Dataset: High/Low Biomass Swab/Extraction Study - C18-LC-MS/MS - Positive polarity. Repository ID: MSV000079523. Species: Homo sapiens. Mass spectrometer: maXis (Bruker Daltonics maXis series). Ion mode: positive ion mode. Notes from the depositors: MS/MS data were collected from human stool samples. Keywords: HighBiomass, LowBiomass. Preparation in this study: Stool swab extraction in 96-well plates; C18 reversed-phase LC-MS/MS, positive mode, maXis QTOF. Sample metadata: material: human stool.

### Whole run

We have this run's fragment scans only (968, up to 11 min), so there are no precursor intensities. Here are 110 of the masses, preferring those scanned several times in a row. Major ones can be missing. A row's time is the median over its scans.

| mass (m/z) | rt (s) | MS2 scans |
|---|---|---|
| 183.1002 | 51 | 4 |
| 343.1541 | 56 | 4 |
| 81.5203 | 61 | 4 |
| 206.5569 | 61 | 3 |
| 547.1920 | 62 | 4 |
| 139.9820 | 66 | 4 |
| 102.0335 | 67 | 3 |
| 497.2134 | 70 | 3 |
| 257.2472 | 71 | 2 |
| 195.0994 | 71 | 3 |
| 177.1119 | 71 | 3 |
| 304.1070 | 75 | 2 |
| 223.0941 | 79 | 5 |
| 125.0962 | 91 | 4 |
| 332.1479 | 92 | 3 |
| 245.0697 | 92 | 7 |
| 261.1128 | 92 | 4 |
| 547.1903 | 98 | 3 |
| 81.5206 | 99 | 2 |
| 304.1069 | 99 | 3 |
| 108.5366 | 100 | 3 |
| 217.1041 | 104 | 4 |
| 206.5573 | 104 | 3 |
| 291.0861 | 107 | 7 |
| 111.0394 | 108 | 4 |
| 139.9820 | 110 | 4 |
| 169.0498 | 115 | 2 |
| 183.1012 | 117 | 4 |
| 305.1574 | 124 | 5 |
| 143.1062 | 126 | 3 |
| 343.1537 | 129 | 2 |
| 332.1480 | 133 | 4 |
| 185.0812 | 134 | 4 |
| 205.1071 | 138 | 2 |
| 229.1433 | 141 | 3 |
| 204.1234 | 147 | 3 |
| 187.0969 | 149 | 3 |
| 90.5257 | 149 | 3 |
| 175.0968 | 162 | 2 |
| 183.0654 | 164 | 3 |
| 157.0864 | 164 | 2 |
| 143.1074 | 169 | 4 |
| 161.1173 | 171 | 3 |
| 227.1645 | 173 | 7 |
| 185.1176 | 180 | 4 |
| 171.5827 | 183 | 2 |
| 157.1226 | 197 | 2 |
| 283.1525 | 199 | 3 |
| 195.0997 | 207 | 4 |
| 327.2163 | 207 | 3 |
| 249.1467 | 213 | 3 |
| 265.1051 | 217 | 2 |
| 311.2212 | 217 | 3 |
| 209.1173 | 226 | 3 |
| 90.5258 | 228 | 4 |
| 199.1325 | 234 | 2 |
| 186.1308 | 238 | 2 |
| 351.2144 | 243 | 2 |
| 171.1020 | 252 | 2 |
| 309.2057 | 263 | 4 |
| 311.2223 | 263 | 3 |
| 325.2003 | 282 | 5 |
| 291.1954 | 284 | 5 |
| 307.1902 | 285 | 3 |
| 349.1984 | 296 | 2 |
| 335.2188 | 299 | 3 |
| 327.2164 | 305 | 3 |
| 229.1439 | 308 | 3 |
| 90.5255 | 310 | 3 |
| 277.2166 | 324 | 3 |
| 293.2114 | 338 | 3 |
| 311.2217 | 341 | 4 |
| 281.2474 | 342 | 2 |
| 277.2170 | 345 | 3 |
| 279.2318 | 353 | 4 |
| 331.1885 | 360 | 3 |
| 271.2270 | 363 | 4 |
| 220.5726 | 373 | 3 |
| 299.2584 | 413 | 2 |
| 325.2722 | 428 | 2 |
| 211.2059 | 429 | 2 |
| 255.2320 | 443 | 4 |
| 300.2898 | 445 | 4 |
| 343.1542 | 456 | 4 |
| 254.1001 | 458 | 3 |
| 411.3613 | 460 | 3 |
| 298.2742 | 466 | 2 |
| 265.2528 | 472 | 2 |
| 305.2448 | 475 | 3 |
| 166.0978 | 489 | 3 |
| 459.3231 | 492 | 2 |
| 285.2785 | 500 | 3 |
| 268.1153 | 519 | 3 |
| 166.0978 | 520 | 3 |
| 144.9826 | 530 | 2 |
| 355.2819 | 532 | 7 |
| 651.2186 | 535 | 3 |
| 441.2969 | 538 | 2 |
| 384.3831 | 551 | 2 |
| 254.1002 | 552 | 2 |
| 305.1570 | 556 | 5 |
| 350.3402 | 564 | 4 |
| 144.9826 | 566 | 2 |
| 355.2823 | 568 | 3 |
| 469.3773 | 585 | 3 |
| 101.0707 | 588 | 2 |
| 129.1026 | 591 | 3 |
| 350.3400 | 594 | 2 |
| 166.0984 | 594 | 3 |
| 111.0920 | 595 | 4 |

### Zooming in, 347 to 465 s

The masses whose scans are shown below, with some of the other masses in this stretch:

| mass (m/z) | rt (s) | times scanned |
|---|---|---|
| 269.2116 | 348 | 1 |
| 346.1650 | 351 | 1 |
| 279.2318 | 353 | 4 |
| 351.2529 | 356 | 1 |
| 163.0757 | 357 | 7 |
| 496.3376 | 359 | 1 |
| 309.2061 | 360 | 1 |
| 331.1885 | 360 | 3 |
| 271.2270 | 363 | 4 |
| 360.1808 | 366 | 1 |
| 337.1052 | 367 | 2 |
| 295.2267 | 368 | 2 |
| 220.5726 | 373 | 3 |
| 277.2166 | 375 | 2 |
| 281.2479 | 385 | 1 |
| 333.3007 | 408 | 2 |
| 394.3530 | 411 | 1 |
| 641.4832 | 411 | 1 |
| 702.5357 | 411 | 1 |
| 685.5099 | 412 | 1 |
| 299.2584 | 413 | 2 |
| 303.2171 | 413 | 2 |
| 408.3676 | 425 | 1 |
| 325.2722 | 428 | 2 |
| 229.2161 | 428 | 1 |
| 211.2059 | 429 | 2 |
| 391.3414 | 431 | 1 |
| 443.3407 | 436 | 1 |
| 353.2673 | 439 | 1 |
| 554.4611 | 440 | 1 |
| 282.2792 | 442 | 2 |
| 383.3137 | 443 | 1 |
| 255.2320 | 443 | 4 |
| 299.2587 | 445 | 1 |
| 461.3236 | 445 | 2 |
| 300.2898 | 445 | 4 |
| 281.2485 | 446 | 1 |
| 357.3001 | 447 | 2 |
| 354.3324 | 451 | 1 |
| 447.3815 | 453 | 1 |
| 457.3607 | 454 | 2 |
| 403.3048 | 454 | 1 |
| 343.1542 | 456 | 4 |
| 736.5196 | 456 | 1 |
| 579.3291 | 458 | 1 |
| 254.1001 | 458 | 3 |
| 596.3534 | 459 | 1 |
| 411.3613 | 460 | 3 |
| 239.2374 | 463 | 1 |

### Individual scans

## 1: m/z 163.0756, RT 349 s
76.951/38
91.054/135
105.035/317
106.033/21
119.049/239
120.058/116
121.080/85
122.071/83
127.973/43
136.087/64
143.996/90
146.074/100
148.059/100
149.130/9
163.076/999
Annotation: Ion C10H11O2+, likely [M+H]+ of C10H10O2; structure open.

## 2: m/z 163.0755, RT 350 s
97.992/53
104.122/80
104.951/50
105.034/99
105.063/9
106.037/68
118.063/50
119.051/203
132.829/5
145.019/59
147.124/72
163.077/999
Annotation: Ion C10H11O2+, likely [M+H]+ of C10H10O2; structure open.

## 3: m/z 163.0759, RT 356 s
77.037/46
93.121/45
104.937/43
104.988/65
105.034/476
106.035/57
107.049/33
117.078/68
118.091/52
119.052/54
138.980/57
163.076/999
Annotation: Ion C10H11O2+, likely [M+H]+ of C10H10O2; structure open. Estimated probability 0.87.
Candidates for C10H10O2 [M+H]+, with the chance of each:
  Benzoylacetone, CC(=O)CC(=O)c1ccccc1 39%
  1-(7-methoxycyclohepta-1,3,4,6-tetraen-1-yl)ethanone, COC1=CC=C=CC=C1C(C)=O 14%
  3-methyl-2,4-benzodioxepine, CC1OC=c2ccccc2=CO1 13%
  Allyl benzoate, C=CCOC(=O)c1ccccc1 9%
  something else 25%

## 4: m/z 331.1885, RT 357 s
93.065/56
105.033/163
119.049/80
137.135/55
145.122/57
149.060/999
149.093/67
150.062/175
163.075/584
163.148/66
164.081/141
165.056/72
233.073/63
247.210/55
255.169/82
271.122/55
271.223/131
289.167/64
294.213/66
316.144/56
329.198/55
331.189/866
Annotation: Tentatively the lipid FA 18:4;O2 (C18H28O4, [M+Na]+). Another ion of the same compound would help confirm this. Estimated probability 0.52.

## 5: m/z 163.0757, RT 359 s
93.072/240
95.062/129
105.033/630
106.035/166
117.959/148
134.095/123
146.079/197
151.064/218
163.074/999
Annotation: Ion C10H11O2+, likely [M+H]+ of C10H10O2; structure open.

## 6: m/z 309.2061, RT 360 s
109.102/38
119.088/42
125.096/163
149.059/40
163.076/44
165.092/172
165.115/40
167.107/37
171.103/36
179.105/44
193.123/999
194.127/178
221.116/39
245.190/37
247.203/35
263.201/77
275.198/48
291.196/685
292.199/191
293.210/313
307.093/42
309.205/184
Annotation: Elutes with scan 4, and the two masses fit one molecule, C18H28O4, as [M+Na]+ there and [M+H]+ here. Tentatively the lipid FA 18:4;O2 (C18H28O4, [M+H]+). Estimated probability 0.53.

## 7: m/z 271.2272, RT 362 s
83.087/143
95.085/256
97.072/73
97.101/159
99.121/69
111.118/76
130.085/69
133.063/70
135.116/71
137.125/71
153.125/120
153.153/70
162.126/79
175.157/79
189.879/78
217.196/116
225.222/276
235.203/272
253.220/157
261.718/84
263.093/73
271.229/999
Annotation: Ion formula C16H31O3+; adduct and structure open.

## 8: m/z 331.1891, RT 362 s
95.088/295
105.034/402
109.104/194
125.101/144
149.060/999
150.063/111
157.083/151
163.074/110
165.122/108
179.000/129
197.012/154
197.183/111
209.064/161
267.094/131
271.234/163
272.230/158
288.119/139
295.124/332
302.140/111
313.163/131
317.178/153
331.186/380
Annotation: Ion formula C18H28NaO4+; adduct and structure open. Another ion of the same compound would help confirm this. Much of the strong signal is not assigned to this ion.

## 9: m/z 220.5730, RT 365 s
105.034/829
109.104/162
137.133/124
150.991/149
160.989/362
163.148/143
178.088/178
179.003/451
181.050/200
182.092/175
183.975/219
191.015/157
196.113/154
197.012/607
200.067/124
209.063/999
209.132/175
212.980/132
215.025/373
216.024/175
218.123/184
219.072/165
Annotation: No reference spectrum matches. No formula scored well.

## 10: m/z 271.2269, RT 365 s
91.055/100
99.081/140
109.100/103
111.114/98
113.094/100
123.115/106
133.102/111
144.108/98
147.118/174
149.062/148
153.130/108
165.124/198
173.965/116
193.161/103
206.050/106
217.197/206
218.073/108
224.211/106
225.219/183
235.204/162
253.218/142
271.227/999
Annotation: Ion formula probably C16H31O3+.

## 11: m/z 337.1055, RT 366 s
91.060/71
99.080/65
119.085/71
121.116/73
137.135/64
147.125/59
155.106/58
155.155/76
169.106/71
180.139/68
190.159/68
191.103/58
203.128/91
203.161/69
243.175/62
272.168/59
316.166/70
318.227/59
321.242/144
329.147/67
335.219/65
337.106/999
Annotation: Ion formula probably C18H18NaO5+. Another ion of the same compound would help confirm this.

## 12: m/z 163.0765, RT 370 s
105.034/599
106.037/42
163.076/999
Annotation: Ion formula C10H11O2+; adduct and structure open. Estimated probability 1.00.
Candidates, with the chance of each:
  Allyl benzoate, C=CCOC(=O)c1ccccc1 as [M+H]+ 30%
  Benzoylacetone, CC(=O)CC(=O)c1ccccc1 as [M+H]+ 11%
  3-hydroxypropyl benzoate, O=C(OCCCO)c1ccccc1 as [M+H-H2O]+ 6%
  something else 53%

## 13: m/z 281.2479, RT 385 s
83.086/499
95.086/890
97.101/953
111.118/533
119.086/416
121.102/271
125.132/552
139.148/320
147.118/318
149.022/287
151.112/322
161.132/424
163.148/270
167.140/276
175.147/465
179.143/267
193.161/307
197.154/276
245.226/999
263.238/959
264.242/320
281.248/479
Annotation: Ion formula C18H33O2+; adduct and structure open. Estimated probability 1.00. Class: Fatty Acyls.

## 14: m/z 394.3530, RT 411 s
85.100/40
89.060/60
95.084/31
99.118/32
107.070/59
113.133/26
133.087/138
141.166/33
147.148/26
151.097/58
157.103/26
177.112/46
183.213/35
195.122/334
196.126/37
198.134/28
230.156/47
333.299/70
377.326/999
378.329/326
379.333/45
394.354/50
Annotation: Ion C21H48NO5+, likely [M+NH4]+ of C21H44O5; structure open. Estimated probability 0.97. Class: Organooxygen compounds.
Candidates for C21H44O5 [M+NH4]+, with the chance of each:
  2-[2-[2-(2-tridecoxyethoxy)ethoxy]ethoxy]ethanol, CCCCCCCCCCCCCOCCOCCOCCOCCO 24%
  2-[2-[2-[2-(11-methyldodecoxy)ethoxy]ethoxy]ethoxy]ethanol, CC(C)CCCCCCCCCCOCCOCCOCCOCCO 10%
  CCCCCCCCCC(C)CCOCCOCCOCCOCCO (in silico) 3%
  something else 63%

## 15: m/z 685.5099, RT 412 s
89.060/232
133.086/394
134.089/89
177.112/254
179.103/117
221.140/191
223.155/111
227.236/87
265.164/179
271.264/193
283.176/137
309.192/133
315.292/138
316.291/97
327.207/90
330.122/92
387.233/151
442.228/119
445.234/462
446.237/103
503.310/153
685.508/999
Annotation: Ion formula probably C35H73O12+. Estimated probability 0.57.
Candidates for C35H72O12 [M+H]+, with the chance of each:
  CCCCCCCCCCCCCOCCOCCOCCOCCOCCOCCOCCOCCOCCOCCOCCO 9%
  CC(C)CCCCCCCCCCOCCOCCOCCOCCOCCOCCOCCOCCOCCOCCOCCO 5%
  something else 86%

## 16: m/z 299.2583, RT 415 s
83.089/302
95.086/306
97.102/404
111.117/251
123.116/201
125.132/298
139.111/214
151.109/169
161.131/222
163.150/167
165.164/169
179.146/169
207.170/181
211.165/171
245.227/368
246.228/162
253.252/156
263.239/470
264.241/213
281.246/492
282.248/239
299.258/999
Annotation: Ion formula C18H35O3+; adduct and structure open. Estimated probability 1.00.

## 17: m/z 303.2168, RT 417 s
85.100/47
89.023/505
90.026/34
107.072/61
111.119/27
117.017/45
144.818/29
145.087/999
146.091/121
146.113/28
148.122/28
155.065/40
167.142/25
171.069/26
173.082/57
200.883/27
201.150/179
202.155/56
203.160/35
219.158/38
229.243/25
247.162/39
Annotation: Ion C16H31O5+, likely [M+H]+ of C16H30O5; structure open. Estimated probability 0.95. Class: Fatty Acyls.
Candidates for C16H30O5 [M+H]+, with the chance of each:
  dibutyl 2-butoxybutanedioate, CCCCOC(=O)CC(OCCCC)C(=O)OCCCC 50%
  bis(2-methylpropyl) 2-(2-methylpropoxy)butanedioate, CC(C)COC(=O)CC(OCC(C)C)C(=O)OCC(C)C 15%
  something else 35%

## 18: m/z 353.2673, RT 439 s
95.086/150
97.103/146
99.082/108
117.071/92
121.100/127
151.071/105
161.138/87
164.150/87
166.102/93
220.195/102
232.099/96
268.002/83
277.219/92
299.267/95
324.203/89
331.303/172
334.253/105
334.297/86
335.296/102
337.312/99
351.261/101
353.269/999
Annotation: Ion formula C19H38NaO4+; adduct and structure open. Another ion of the same compound would help confirm this.

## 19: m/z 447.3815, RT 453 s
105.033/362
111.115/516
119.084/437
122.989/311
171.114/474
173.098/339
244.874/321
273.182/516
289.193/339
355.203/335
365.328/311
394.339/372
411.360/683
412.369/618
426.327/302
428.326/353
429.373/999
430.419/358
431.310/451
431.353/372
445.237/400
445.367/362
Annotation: Ion formula probably C29H51O3+. This scan alone may not settle the call. Much of the strong signal is not assigned to this ion.

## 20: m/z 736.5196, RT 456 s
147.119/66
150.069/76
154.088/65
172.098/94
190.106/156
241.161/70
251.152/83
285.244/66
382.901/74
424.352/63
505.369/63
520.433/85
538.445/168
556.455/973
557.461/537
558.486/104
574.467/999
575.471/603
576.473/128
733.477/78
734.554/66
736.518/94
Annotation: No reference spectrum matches. No formula scored well. Losses from the precursor: C6H10O5 to 574.467, C6H12O6 to 556.455. Fragments with one fitting formula: 154.088 C8H12NO2+.

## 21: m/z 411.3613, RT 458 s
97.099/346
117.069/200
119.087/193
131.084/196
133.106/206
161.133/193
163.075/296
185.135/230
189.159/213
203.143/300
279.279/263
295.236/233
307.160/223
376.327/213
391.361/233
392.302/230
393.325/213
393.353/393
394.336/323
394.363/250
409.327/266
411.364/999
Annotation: Ion formula probably C29H47O+. Another ion of the same compound would help confirm this. Much of the strong signal is not assigned to this ion.

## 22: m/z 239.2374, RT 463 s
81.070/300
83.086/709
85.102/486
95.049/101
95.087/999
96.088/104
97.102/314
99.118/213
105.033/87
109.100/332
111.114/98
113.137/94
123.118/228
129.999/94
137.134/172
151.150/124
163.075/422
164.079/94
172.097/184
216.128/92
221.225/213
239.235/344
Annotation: Ion formula C16H31O+; adduct and structure open. Estimated probability 1.00. Class: Fatty Acyls.

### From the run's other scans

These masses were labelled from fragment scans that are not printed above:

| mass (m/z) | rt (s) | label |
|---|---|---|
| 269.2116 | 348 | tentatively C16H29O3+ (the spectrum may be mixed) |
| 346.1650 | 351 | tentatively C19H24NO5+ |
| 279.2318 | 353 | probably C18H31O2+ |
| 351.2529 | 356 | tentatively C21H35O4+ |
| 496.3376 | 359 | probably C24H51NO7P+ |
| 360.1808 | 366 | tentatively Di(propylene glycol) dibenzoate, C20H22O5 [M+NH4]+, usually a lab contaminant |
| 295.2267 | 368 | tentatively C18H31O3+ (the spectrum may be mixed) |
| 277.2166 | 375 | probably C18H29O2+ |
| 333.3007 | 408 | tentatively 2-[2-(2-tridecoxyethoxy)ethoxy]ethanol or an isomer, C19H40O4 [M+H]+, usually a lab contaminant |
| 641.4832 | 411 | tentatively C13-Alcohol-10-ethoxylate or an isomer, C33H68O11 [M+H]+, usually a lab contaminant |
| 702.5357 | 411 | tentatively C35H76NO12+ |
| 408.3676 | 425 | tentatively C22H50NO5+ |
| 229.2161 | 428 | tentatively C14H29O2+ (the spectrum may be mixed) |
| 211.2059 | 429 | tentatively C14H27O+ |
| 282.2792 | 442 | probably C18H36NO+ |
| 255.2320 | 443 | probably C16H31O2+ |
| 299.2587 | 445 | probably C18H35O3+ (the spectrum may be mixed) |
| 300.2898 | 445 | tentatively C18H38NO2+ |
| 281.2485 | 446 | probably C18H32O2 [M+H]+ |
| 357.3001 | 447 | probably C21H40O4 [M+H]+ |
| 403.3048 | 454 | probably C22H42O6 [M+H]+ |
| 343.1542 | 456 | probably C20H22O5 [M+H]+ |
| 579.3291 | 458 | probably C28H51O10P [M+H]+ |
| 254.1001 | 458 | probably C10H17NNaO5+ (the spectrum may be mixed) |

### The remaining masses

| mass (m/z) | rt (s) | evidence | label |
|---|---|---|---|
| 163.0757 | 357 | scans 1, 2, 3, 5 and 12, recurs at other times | probably C10H10O2 [M+H]+ (perhaps background, or a peak's tail) |
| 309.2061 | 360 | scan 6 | tentatively FA 18:4;O2, C18H28O4 [M+H]+ |
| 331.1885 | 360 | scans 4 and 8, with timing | probably [M+Na]+ of the molecule that gives 309.2061 (tentatively FA 18:4;O2) |
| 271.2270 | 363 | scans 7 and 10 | probably C16H31O3+ |
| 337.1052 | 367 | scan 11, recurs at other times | tentatively C18H18NaO5+ (perhaps background, or a peak's tail) |
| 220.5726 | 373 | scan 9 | no label |
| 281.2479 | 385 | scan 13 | C18H33O2+ |
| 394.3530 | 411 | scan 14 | probably C21H44O5 [M+NH4]+ |
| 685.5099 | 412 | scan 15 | tentatively C35H73O12+ |
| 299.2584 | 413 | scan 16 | C18H35O3+ |
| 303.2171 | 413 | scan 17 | probably C16H30O5 [M+H]+ |
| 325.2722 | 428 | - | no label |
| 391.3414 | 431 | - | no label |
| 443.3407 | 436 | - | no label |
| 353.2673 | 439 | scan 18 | probably C19H38NaO4+ |
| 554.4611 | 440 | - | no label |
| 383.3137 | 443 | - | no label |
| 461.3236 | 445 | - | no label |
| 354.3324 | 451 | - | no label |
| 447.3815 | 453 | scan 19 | tentatively C29H51O3+ (the spectrum may be mixed) |
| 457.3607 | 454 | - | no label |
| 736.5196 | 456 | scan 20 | no label |
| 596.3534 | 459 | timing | probably [M+NH4]+ of the molecule that gives 579.3291 (C28H51O10P) |
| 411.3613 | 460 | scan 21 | tentatively C29H47O+ (the spectrum may be mixed) |
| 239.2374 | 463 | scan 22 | C16H31O+ |

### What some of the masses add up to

- At 360 s, 2 masses probably come from one molecule, tentatively FA 18:4;O2 (C18H28O4): 309.2061 [M+H]+ and 331.1885 [M+Na]+.
- At 458 s, 2 masses probably come from one molecule, C28H51O10P: 579.3291 [M+H]+ and 596.3534 [M+NH4]+.